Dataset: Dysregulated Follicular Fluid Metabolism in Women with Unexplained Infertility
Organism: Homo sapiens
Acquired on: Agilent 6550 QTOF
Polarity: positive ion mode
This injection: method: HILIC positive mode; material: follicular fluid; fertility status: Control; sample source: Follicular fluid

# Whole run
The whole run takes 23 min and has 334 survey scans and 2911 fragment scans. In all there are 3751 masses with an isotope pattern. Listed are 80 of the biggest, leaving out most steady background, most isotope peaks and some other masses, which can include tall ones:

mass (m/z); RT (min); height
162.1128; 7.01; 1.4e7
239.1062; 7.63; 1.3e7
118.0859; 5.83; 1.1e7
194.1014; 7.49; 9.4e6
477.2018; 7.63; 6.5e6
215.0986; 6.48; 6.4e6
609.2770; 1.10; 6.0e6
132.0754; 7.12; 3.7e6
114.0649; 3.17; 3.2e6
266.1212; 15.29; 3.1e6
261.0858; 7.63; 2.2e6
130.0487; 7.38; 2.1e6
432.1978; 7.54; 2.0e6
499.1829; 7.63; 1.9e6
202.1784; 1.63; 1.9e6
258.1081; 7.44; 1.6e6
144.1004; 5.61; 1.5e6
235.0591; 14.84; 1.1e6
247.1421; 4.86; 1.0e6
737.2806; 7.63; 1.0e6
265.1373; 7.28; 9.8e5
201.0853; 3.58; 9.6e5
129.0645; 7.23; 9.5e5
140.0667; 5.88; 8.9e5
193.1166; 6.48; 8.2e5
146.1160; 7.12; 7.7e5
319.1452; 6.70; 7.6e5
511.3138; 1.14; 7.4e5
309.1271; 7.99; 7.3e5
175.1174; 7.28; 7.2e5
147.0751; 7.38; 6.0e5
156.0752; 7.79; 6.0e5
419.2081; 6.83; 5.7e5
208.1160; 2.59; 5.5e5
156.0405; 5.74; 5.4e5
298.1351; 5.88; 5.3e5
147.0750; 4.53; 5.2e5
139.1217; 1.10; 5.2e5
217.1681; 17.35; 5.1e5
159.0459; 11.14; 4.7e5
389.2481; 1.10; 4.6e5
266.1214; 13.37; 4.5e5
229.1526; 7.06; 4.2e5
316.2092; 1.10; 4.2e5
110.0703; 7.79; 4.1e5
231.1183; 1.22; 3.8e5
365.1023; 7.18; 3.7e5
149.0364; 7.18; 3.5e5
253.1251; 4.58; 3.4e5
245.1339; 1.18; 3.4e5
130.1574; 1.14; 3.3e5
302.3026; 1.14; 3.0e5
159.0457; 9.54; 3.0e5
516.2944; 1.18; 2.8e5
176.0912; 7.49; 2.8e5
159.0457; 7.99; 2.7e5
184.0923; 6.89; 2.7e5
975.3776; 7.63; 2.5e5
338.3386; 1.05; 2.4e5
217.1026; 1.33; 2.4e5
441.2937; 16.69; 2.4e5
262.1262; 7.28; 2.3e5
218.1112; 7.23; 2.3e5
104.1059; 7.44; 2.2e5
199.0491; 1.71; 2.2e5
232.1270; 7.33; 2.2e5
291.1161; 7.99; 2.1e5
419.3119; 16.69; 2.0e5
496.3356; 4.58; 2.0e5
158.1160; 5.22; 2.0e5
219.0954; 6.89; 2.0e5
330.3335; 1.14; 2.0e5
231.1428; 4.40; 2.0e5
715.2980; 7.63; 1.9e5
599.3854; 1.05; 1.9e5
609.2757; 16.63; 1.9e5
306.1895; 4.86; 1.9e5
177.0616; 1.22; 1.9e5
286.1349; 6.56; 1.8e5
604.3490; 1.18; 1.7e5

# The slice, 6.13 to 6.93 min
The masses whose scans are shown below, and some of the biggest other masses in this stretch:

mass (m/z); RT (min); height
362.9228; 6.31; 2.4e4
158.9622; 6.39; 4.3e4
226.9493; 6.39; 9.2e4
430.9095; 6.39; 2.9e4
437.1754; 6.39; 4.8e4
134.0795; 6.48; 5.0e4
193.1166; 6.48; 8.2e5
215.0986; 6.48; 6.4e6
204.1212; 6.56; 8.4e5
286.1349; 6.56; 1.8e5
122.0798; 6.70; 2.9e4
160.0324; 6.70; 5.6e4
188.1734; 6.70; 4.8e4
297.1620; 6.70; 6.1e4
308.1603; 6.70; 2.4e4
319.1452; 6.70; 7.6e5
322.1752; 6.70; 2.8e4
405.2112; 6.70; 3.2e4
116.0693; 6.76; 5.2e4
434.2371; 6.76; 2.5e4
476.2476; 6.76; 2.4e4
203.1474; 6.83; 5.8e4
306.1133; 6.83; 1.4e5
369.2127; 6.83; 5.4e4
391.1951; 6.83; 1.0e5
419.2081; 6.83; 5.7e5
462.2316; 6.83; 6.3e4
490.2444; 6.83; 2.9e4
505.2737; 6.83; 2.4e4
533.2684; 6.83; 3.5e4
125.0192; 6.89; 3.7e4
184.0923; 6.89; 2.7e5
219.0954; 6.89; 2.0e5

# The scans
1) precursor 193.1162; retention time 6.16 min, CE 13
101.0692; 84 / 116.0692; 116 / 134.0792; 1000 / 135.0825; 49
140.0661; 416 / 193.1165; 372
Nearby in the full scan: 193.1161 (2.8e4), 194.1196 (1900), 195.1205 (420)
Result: Best ion formula, uncertain: C7H17N2O4+. This spectrum alone may not be enough to confirm it.
Chance of each structure for C7H16N2O4 [M+H]+:
NC(=O)CCNC(CO)(CO)CO: 31%
not listed: 69%

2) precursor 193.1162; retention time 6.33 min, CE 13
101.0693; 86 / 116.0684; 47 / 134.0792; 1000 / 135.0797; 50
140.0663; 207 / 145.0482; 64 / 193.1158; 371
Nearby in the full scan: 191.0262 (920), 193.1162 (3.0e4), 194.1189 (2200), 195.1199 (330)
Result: Best ion formula, uncertain: C7H17N2O4+. This spectrum alone may not be enough to confirm it.
Chance of each structure for C7H16N2O4 [M+H]+:
NC(=O)CCNC(CO)(CO)CO: 31%
not listed: 69%

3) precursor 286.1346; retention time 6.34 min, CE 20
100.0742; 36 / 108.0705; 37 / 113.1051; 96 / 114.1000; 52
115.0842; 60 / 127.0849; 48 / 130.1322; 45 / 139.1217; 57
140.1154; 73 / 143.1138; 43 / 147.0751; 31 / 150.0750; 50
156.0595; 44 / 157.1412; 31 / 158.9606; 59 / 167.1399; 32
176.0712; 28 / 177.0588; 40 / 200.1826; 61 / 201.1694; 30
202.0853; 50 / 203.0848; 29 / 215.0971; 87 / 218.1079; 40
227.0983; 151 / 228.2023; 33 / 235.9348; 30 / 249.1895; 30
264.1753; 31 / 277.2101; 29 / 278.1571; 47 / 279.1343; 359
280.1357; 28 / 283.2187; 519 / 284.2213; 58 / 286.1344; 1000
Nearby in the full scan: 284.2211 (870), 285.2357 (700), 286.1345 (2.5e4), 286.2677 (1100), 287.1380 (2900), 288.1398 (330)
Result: Small ions: 147.0751 C5H11N2O3+, 130.1322 C6H16N3+.

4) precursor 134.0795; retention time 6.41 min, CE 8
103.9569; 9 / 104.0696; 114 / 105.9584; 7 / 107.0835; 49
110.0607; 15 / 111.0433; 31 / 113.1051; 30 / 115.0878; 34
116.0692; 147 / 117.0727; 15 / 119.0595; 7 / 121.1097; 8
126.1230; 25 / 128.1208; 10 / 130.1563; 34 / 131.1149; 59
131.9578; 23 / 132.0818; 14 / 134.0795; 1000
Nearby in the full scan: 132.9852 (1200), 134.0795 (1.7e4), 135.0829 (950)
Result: This mass peaks at the same time as that of scan 1, whose fragments include this mass, so it may be a piece broken off in the ion source. Going by this scan only: Mass differences fit H2O to 116.0692, CH2O to 104.0696. Small ions: 116.0692 C5H10NO2+, 104.0696 C4H10NO2+.

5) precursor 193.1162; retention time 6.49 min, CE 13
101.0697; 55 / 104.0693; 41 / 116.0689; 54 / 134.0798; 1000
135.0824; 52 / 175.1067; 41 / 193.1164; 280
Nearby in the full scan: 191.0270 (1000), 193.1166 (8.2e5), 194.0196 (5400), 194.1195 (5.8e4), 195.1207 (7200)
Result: Best ion formula, uncertain: C7H17N2O4+. This ion alone may not settle the call.

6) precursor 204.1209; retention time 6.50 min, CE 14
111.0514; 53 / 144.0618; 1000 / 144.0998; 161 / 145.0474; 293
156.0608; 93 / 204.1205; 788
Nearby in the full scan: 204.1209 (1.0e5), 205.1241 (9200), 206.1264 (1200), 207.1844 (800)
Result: Mass differences fit C3H9N to 145.0474, C2H4O2 to 144.0998. Peaks explained: 145.0474 C6H9O4+, 144.0998 C7H14NO2+. Best ion formula, uncertain: C9H18NO4+.

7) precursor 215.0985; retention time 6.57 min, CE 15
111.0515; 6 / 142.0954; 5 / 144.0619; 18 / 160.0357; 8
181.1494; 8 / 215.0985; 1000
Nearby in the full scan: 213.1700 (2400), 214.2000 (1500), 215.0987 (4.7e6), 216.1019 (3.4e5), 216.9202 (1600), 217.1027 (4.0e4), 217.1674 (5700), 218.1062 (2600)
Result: Assigned ions: 144.0619 C4H11NNaO3+, 111.0515 C3H8N2NaO+. Best ion formula, uncertain: C7H16N2NaO4+.

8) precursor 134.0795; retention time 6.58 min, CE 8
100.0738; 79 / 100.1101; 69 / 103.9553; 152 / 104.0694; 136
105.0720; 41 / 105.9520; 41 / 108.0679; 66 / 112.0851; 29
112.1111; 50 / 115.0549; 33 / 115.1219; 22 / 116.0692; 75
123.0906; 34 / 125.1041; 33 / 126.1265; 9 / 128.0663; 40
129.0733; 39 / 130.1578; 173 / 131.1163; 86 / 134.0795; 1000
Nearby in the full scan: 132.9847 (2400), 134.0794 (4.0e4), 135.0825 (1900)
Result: This mass peaks at the same time as that of scan 1, whose fragments include this mass, so it may be a piece broken off in the ion source. From this scan alone: Mass differences fit H2O to 116.0692, CH2O to 104.0694. Best ion formula, uncertain: C5H12NO3+. This ion alone may not settle the call.

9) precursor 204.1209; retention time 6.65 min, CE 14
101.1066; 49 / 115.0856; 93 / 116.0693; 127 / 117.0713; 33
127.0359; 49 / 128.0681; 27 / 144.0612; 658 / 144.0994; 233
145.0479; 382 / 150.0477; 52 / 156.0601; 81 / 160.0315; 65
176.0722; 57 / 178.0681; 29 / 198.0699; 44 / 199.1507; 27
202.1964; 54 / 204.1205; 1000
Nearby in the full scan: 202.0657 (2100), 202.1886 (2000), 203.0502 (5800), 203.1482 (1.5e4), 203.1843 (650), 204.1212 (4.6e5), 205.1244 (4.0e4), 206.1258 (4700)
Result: Mass differences fit C3H9N to 145.0479, C2H4O2 to 144.0994. Fragments: 145.0479 C6H9O4+, 116.0693 C5H10NO2+. Best ion formula, uncertain: C9H18NO4+.

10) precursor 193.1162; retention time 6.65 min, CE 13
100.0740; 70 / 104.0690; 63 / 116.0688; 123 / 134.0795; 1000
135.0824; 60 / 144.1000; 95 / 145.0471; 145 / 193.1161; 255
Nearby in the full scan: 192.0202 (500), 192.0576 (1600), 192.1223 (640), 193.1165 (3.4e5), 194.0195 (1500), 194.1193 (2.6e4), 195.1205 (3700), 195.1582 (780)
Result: Best ion formula, uncertain: C7H17N2O4+. This ion alone may not settle the call.

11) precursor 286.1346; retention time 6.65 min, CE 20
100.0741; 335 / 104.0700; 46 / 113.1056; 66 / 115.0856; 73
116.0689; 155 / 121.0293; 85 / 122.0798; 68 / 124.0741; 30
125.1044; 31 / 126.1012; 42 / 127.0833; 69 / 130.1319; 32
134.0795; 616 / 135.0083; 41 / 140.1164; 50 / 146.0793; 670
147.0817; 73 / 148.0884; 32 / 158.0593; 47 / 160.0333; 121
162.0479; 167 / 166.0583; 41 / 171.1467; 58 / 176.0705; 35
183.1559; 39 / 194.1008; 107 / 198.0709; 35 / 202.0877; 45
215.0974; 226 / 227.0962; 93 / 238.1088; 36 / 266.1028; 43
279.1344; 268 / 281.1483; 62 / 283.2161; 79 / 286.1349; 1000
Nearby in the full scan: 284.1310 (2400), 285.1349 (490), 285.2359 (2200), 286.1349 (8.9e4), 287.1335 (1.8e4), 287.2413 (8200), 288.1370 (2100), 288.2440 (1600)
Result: Small ions: 146.0793 C6H12NO3+, 134.0795 C5H12NO3+, 122.0798 C4H12NO3+, 116.0689 C5H10NO2+, 115.0856 C5H11N2O+.

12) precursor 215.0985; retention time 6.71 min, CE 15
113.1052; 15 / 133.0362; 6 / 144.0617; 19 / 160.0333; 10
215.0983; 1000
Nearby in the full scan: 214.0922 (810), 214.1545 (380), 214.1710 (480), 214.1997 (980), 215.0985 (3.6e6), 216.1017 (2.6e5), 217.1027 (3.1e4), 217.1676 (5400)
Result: Best ion formula, uncertain: C7H16N2NaO4+. This scan alone may not settle the call.

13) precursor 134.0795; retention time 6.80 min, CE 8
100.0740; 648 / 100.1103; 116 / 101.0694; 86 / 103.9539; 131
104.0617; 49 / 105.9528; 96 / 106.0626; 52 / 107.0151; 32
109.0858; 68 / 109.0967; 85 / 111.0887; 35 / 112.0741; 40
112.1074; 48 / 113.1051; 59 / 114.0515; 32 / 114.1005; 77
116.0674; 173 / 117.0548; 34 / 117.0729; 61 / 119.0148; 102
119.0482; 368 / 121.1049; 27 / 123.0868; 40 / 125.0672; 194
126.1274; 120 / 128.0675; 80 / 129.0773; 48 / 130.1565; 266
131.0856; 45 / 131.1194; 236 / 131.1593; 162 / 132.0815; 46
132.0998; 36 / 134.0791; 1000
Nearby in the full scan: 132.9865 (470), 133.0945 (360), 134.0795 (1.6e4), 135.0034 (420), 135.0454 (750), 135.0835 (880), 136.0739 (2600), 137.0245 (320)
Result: This mass peaks at the same time as that of scan 1, whose fragments include this mass, so it may be a piece broken off in the ion source. Going by this scan only: Best ion formula, uncertain: C5H12NO3+. This ion alone may not settle the call. Some main peaks are unassigned, so the spectrum may be mixed.

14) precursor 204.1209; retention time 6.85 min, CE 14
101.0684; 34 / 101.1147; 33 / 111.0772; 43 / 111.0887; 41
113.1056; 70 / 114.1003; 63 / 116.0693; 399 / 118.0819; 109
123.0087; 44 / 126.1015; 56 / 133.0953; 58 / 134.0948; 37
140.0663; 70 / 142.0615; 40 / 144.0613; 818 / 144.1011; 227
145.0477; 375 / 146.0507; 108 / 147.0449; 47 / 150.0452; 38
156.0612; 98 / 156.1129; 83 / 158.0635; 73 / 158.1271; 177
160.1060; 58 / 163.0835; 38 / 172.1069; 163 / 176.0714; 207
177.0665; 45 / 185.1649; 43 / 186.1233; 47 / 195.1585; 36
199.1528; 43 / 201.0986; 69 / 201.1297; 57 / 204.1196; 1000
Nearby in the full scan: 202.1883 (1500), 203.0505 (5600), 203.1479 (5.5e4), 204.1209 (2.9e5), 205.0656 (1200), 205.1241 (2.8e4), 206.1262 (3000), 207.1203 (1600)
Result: Mass differences fit C3H9N to 145.0477, C2H4O2 to 144.1011. Small ions: 160.1060 C6H14N3O2+, 158.1271 C7H16N3O+, 144.1011 C7H14NO2+, 116.0693 C5H10NO2+, 113.1056 C6H13N2+.

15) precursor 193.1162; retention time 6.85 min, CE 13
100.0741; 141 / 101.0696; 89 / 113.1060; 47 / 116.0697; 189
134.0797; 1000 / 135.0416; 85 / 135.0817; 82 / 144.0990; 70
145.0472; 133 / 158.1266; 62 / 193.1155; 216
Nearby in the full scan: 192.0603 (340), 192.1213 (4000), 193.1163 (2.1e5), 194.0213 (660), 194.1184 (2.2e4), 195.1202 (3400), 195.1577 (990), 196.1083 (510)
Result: Best ion formula, uncertain: C7H17N2O4+. This ion alone may not settle the call.

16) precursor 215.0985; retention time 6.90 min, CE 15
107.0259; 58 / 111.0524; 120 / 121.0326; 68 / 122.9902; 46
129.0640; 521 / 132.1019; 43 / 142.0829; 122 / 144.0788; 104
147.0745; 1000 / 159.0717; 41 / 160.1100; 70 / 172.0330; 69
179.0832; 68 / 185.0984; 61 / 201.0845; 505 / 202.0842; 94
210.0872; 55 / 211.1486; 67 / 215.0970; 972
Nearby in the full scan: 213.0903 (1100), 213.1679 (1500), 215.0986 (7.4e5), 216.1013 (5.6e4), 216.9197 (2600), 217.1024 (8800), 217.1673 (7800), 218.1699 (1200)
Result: Small ions: 147.0745 C5H11N2O3+.

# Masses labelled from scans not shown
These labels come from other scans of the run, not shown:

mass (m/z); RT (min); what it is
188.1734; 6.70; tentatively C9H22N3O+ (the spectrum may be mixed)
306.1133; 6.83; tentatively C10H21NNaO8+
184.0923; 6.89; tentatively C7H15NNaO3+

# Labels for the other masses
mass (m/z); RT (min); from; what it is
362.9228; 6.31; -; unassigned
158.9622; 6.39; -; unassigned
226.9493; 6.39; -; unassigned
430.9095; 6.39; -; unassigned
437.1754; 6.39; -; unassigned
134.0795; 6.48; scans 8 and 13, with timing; C5H12NO3+, probably an in-source fragment of the molecule that gives 193.1166 (tentatively C7H17N2O4+)
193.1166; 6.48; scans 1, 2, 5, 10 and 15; tentatively C7H17N2O4+
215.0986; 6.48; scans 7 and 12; tentatively C7H16N2NaO4+
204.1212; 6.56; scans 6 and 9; tentatively C9H18NO4+
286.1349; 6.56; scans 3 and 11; unassigned
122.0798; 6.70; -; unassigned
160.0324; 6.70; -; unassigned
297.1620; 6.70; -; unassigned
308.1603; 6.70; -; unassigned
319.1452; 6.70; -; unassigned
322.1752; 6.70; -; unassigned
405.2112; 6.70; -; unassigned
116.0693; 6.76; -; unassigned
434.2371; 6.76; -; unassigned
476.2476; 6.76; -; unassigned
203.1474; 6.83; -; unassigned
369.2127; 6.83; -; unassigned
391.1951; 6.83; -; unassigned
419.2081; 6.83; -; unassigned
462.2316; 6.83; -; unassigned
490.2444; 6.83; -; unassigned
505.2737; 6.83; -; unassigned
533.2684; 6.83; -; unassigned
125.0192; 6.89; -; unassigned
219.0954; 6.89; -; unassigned